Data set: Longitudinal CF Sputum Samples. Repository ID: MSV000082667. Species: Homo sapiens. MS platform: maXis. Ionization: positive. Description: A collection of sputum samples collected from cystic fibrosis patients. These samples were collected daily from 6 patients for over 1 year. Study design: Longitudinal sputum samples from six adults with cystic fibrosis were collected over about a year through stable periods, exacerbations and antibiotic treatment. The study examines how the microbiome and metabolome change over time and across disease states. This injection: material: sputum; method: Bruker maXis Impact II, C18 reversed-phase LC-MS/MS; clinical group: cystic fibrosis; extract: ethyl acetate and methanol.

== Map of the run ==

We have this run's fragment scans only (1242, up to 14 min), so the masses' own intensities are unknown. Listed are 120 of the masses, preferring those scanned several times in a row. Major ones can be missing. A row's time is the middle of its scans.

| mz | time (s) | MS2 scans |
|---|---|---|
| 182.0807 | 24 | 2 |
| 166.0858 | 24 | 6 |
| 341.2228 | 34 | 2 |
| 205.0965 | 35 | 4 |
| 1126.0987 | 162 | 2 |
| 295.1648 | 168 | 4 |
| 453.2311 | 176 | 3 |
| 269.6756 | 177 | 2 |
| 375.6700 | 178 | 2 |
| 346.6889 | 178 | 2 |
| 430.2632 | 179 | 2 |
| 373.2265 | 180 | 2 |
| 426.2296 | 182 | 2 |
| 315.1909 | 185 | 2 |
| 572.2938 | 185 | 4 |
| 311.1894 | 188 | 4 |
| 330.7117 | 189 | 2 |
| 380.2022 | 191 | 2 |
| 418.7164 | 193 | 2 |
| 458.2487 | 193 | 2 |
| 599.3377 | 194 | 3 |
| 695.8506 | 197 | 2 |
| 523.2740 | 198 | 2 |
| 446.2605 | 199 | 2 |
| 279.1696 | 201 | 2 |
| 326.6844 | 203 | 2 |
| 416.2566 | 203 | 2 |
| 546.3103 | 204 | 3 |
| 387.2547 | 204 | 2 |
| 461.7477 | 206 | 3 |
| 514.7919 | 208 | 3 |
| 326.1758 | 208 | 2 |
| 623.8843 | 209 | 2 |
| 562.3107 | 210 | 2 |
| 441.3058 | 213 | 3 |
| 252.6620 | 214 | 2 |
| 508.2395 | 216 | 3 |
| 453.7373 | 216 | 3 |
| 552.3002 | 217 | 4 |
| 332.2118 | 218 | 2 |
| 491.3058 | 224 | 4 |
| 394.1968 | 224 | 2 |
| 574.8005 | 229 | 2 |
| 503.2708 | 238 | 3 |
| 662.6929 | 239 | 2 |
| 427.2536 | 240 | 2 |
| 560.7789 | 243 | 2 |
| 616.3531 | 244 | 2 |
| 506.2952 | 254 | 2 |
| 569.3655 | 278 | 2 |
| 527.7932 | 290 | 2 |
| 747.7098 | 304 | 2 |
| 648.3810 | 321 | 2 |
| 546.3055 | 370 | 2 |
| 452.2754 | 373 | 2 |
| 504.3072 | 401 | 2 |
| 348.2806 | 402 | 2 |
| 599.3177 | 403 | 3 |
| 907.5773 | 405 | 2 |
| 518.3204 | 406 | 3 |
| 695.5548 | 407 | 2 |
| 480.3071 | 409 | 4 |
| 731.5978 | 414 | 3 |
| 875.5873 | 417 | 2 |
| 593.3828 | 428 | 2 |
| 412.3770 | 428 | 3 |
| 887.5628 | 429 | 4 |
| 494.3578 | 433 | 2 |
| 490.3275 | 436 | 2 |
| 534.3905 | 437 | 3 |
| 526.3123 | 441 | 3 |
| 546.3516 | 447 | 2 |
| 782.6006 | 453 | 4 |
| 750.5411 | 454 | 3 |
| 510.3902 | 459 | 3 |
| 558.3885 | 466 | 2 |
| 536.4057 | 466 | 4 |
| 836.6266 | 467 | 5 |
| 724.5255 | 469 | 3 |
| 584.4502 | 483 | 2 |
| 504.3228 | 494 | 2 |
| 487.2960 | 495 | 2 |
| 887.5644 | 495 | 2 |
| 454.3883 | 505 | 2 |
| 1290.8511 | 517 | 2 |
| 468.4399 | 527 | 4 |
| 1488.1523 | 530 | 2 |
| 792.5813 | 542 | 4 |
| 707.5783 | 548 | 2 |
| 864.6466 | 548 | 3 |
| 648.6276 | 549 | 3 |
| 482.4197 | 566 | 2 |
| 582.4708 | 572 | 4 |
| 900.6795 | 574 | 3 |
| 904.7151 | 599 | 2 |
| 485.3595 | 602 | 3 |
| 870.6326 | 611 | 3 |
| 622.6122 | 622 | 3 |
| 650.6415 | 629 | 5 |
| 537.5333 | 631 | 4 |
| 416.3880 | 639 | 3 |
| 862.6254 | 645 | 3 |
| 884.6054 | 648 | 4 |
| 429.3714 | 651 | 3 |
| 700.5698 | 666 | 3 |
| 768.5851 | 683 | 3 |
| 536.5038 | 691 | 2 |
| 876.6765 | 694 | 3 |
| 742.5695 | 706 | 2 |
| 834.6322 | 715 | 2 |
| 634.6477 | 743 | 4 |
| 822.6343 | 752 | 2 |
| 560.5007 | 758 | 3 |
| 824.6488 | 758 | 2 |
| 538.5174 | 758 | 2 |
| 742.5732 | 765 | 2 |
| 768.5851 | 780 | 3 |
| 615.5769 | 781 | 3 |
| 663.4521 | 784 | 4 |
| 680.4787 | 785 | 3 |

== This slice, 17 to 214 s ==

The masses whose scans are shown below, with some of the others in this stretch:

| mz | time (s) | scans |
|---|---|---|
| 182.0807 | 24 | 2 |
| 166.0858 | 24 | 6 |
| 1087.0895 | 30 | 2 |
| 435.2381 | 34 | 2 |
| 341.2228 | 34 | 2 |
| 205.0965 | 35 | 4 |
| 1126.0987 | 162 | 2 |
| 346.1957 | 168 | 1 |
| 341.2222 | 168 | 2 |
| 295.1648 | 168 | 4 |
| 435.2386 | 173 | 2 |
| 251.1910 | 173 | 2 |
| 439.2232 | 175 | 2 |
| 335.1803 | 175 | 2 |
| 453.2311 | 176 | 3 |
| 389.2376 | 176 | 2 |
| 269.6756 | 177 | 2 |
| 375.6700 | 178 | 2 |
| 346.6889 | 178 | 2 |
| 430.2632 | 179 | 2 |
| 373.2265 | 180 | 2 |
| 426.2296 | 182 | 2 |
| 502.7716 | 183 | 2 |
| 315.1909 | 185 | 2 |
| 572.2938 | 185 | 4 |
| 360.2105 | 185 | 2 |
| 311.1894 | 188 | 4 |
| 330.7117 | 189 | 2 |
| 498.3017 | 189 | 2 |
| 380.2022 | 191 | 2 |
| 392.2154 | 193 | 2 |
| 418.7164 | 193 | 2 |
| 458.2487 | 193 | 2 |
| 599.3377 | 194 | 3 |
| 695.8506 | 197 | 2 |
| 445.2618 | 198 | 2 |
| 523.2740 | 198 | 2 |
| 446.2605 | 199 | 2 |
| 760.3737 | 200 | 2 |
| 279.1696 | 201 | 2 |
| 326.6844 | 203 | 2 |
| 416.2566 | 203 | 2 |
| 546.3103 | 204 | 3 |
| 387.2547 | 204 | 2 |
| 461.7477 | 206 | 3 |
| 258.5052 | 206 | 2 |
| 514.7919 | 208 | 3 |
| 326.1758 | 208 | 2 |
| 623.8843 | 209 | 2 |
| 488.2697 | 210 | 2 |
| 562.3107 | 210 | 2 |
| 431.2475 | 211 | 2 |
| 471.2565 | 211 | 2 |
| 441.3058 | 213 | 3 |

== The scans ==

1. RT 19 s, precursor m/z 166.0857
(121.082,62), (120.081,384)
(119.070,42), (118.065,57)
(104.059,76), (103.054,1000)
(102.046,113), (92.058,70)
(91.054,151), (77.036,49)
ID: [M+H]+ of C9H11NO2; best candidate, uncertain: Phenylalanine, NC(Cc1ccccc1)C(=O)O.
Possible structures for C9H11NO2 [M+H]+ (probability):
Phenylalanine, NC(Cc1ccccc1)C(=O)O (68%)
something else (32%)
Peak formulas, by exact mass:
91.054: C7H7+ loss of C2H5NO2
102.046: C8H6+•
103.054: C8H7+ loss of CH5NO2
118.065: C8H8N+ loss of CH4O2
120.081: C8H10N+ loss of CH2O2

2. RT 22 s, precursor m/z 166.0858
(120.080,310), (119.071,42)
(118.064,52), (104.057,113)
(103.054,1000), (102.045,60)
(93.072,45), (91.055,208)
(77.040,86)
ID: Tentatively Phenylalanine, NC(Cc1ccccc1)C(=O)O or a related isomer (C9H11NO2, [M+H]+). A better scan would help confirm this.
Possible structures for C9H11NO2 [M+H]+ (probability):
Phenylalanine, NC(Cc1ccccc1)C(=O)O (29%)
something else (71%)
Peak formulas, by exact mass:
91.055: C7H7+ loss of C2H5NO2
103.054: C8H7+ loss of CH5NO2
118.064: C8H8N+ loss of CH4O2
120.080: C8H10N+ loss of CH2O2

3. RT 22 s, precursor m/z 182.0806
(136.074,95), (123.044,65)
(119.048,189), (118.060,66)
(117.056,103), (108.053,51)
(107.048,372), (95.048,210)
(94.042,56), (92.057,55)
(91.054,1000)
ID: Best ion formula, uncertain: C9H12NO3+. The call may need more than this one scan.
Peak formulas, by exact mass:
91.054: C7H7+ loss of C2H5NO3
107.048: C7H7O+ loss of C2H5NO2
119.048: C8H7O+ loss of CH5NO2
123.044: C7H7O2+ loss of C2H5NO

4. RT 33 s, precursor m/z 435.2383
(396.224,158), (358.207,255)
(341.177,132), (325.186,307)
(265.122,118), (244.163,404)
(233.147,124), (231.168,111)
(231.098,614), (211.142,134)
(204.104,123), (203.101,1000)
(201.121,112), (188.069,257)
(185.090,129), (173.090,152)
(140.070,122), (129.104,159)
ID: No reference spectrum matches. Formula: undetermined. Small ions: 140.070 C7H10NO2+.

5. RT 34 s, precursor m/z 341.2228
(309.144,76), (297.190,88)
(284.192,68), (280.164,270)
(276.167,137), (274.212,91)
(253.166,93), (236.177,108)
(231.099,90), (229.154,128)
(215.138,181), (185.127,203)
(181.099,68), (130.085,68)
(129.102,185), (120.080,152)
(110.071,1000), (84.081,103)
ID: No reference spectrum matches. Formula: undetermined. Small ions: 129.102 C6H13N2O+, 110.071 C5H8N3+, 84.081 C5H10N+. Commonly read as 110.071 (histidine immonium), though other structures fit.

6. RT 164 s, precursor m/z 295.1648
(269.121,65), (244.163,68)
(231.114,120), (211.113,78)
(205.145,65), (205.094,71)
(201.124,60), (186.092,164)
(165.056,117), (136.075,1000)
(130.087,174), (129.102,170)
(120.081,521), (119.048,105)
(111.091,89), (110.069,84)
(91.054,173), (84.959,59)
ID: Ion C15H23N2O4+, likely [M+H]+ of C15H22N2O4; structure open.
Peak formulas, by exact mass:
91.054: C7H7+
111.091: C6H11N2+ loss of C9H12O4
120.081: C8H10N+ loss of C7H13NO4
129.102: C6H13N2O+ loss of C9H10O3
136.075: C8H10NO+ loss of C7H13NO3

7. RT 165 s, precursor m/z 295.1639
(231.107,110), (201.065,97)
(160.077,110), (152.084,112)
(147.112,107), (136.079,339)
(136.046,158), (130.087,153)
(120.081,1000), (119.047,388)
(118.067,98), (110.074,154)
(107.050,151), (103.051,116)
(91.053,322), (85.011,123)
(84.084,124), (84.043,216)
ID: Ion C15H23N2O4+, likely [M+H]+ of C15H22N2O4; structure open.

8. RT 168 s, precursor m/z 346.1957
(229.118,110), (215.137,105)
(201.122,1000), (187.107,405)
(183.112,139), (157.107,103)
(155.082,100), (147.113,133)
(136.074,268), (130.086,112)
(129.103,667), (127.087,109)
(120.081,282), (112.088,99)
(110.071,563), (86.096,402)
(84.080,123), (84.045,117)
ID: Ion C15H28N3O6+, likely [M+H]+ of C15H27N3O6; structure open. A better scan would help confirm this.
Possible structures for C15H27N3O6 [M+H]+ (probability):
Asp-Ile-Val, CCC(C)C(NC(=O)C(N)CC(=O)O)C(=O)NC(C(=O)O)C(C)C (12%)
Asp-Leu-Val, CC(C)CC(NC(=O)C(N)CC(=O)O)C(=O)NC(C(=O)O)C(C)C (10%)
something else (78%)
Peak formulas, by exact mass:
84.045: C4H6NO+
84.080: C5H10N+
86.096: C5H12N+
110.071: C5H8N3+
120.081: C8H10N+
129.103: C6H13N2O+
130.086: C6H12NO2+
147.113: C6H15N2O2+ loss of C9H13NO4
183.112: C9H15N2O2+ loss of C6H13NO4
187.107: C8H15N2O3+ loss of C7H13NO3
201.122: C9H17N2O3+ loss of C6H11NO3
229.118: C10H17N2O4+ loss of C5H11NO2

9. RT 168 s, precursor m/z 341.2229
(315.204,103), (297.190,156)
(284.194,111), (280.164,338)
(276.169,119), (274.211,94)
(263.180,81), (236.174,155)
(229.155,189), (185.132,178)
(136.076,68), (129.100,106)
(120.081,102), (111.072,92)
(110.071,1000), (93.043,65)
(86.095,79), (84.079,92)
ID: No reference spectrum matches. Formula: undetermined. Small ions: 110.071 C5H8N3+. Commonly read as 110.071 (histidine immonium), though other structures fit.

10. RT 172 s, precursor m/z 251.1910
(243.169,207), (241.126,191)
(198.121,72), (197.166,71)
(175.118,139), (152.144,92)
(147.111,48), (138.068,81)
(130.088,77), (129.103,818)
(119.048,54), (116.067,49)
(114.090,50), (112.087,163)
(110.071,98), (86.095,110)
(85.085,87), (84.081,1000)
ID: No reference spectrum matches. Formula: undetermined.

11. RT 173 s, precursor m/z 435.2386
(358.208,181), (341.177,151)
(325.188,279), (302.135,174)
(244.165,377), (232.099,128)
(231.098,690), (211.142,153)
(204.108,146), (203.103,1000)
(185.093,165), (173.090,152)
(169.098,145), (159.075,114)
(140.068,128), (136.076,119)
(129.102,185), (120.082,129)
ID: Likely magnesium adduct ion: MgC15H38N3O8Na+.

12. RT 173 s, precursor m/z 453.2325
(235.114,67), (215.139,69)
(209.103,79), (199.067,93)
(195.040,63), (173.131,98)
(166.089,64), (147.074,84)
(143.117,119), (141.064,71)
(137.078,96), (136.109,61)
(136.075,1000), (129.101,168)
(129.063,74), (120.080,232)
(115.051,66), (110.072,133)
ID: Best ion formula, uncertain: C21H33N4O7+.
Possible structures for C21H32N4O7 [M+H]+ (probability):
CC(C)CC(NC(=O)C(N)CO)C(=O)NC(Cc1ccc(O)cc1)C(=O)NC(C)C(=O)O (22%)
something else (78%)
Peak formulas, by exact mass:
120.080: C8H10N+
129.101: C6H13N2O+
136.075: C8H10NO+
136.109: C4H14N3O2+
143.117: C7H15N2O+
195.040: C8H7N2O4+
209.103: C9H13N4O2+
215.139: C10H19N2O3+

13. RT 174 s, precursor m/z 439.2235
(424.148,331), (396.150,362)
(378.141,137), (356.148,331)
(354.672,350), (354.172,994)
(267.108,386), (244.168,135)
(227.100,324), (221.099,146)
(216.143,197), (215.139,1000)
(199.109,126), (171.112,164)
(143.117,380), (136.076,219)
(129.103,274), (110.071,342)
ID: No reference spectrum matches. Formula: undetermined. Small ions: 171.112 C8H15N2O2+.

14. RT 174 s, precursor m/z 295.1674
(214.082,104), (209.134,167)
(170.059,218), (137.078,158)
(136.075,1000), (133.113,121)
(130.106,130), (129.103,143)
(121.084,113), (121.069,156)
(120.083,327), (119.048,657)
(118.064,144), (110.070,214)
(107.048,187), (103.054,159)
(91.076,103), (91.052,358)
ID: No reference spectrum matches. Formula: undetermined. Small ions: 110.070 C5H8N3+, 103.054 C8H7+, 91.076 C4H11O2+. Commonly read as 110.070 (histidine immonium), though other structures fit.

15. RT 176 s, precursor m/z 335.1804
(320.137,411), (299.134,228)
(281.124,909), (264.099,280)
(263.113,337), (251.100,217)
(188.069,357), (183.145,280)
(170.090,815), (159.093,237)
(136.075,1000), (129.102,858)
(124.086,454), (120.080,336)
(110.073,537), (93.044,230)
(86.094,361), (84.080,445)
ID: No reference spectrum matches. Formula: undetermined. Small ions: 129.102 C6H13N2O+, 120.080 C8H10N+, 93.044 C5H5N2+. Commonly read as 120.080 (phenylalanine immonium), though other structures fit.

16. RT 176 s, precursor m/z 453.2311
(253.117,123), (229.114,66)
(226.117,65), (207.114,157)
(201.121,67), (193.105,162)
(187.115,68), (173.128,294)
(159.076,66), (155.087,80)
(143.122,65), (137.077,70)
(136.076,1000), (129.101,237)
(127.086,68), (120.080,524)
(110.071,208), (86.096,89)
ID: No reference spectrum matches. Formula: undetermined. Small ions: 173.128 C8H17N2O2+, 159.076 C6H11N2O3+, 136.076 C8H10NO+, 120.080 C8H10N+, 86.096 C5H12N+. Commonly read as 136.076 (tyrosine immonium), 120.080 (phenylalanine immonium), though other structures fit.

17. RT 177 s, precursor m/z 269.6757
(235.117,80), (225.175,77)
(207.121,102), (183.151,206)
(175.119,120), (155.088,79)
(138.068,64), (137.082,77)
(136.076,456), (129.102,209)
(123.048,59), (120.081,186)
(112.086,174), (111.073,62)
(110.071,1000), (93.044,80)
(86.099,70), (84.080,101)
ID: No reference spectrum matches. Formula: undetermined.

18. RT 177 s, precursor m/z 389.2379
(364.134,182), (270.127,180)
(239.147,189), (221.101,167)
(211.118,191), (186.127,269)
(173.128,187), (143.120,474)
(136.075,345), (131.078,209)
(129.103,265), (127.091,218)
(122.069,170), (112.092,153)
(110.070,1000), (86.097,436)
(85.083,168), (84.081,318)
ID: Best ion formula, uncertain: C17H33N4O6+. This ion alone may not settle the call.
Peak formulas, by exact mass:
84.081: C5H10N+
86.097: C5H12N+
110.070: C5H8N3+
129.103: C6H13N2O+
136.075: C8H10NO+
173.128: C8H17N2O2+
186.127: C13H16N+
211.118: C9H15N4O2+ loss of C8H18O4
221.101: C9H17O6+ loss of C8H16N4
239.147: C10H23O6+ loss of C7H10N4

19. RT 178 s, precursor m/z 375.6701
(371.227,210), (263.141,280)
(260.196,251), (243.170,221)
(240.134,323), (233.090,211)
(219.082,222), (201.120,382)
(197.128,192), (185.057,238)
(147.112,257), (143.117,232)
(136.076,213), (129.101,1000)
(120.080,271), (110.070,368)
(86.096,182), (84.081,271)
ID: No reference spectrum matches. Formula: undetermined. Small ions: 147.112 C6H15N2O2+, 136.076 C8H10NO+, 120.080 C8H10N+, 86.096 C5H12N+. Commonly read as 136.076 (tyrosine immonium), 120.080 (phenylalanine immonium), 86.096 (leucine or isoleucine immonium), though other structures fit.

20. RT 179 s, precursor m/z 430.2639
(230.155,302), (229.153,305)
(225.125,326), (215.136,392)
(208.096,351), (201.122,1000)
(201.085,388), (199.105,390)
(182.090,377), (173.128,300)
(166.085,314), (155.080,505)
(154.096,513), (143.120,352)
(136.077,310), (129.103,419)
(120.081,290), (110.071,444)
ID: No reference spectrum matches. Formula: undetermined. Small ions: 173.128 C8H17N2O2+, 154.096 C7H12N3O+, 120.081 C8H10N+. Commonly read as 120.081 (phenylalanine immonium), though other structures fit.

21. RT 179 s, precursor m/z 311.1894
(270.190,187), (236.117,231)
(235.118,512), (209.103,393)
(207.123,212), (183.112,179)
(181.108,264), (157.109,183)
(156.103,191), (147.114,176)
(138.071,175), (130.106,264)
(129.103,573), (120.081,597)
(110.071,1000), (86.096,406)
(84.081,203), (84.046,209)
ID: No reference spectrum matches. Formula: undetermined. Small ions: 120.081 C8H10N+, 110.071 C5H8N3+, 86.096 C5H12N+, 84.081 C5H10N+. Commonly read as 120.081 (phenylalanine immonium), 110.071 (histidine immonium), 86.096 (leucine or isoleucine immonium), though other structures fit.

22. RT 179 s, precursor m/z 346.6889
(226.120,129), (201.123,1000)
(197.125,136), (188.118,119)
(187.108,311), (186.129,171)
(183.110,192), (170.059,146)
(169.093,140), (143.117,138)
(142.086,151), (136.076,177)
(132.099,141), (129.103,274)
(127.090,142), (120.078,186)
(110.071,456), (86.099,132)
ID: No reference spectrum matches. Formula: undetermined. Small ions: 142.086 C7H12NO2+, 136.076 C8H10NO+, 110.071 C5H8N3+. Commonly read as 136.076 (tyrosine immonium), 110.071 (histidine immonium), though other structures fit.

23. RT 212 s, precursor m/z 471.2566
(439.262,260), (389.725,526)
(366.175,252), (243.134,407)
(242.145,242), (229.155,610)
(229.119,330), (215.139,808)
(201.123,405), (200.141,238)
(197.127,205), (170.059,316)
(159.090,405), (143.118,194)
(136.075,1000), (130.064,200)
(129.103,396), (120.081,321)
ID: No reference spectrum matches. Formula: undetermined. Small ions: 143.118 C7H15N2O+, 136.075 C8H10NO+, 130.064 C9H8N+, 120.081 C8H10N+. Commonly read as 136.075 (tyrosine immonium), 130.064 (indole methylene), 120.081 (phenylalanine immonium), though other structures fit.

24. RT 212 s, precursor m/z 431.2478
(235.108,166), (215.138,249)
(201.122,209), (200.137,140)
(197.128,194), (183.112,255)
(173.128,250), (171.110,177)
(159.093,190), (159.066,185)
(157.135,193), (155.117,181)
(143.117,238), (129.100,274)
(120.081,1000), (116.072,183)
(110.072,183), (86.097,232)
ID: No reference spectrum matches. Formula: undetermined. Small ions: 173.128 C8H17N2O2+, 159.066 C8H7N4+, 120.081 C8H10N+, 86.097 C5H12N+. Commonly read as 120.081 (phenylalanine immonium), 86.097 (leucine or isoleucine immonium), though other structures fit.

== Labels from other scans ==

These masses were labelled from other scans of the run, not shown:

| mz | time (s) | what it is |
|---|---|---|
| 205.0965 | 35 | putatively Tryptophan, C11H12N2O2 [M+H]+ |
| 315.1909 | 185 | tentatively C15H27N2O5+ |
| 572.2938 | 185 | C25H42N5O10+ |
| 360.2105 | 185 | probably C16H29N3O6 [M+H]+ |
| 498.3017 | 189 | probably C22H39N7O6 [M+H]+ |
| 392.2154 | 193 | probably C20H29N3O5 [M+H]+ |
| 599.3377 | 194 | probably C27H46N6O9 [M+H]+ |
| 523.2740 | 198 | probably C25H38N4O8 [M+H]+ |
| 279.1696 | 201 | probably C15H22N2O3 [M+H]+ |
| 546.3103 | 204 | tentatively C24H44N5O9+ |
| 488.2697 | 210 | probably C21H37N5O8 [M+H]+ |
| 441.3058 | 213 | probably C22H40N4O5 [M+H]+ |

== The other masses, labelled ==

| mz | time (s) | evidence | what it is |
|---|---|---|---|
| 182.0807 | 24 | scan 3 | tentatively C9H12NO3+ |
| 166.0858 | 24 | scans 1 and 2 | tentatively Phenylalanine, C9H11NO2 [M+H]+ |
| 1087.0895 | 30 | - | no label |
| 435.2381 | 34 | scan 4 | no label |
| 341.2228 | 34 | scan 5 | no label |
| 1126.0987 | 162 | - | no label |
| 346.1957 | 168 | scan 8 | probably C15H27N3O6 [M+H]+ |
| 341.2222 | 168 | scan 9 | no label |
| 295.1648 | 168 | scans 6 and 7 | probably C15H22N2O4 [M+H]+ |
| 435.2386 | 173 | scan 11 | probably a magnesium adduct ion |
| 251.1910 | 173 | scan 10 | no label |
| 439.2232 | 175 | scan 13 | no label |
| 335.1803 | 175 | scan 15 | no label |
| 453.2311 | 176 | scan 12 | tentatively C21H33N4O7+ |
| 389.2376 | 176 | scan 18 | tentatively C17H33N4O6+ |
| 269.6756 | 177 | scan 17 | no label |
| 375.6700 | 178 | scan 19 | no label |
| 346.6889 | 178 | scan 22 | no label |
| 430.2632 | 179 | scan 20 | no label |
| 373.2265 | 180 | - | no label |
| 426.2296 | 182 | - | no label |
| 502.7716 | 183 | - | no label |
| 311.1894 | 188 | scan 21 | no label |
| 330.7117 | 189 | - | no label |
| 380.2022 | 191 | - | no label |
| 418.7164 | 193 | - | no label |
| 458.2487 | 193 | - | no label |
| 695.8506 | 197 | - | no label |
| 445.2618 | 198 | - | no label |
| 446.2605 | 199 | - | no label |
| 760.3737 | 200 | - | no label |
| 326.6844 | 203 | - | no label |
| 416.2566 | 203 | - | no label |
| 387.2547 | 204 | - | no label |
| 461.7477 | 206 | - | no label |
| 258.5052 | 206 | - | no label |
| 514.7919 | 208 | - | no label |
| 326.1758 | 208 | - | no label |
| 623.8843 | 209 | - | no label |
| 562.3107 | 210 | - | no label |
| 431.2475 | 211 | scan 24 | no label |
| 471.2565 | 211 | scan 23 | no label |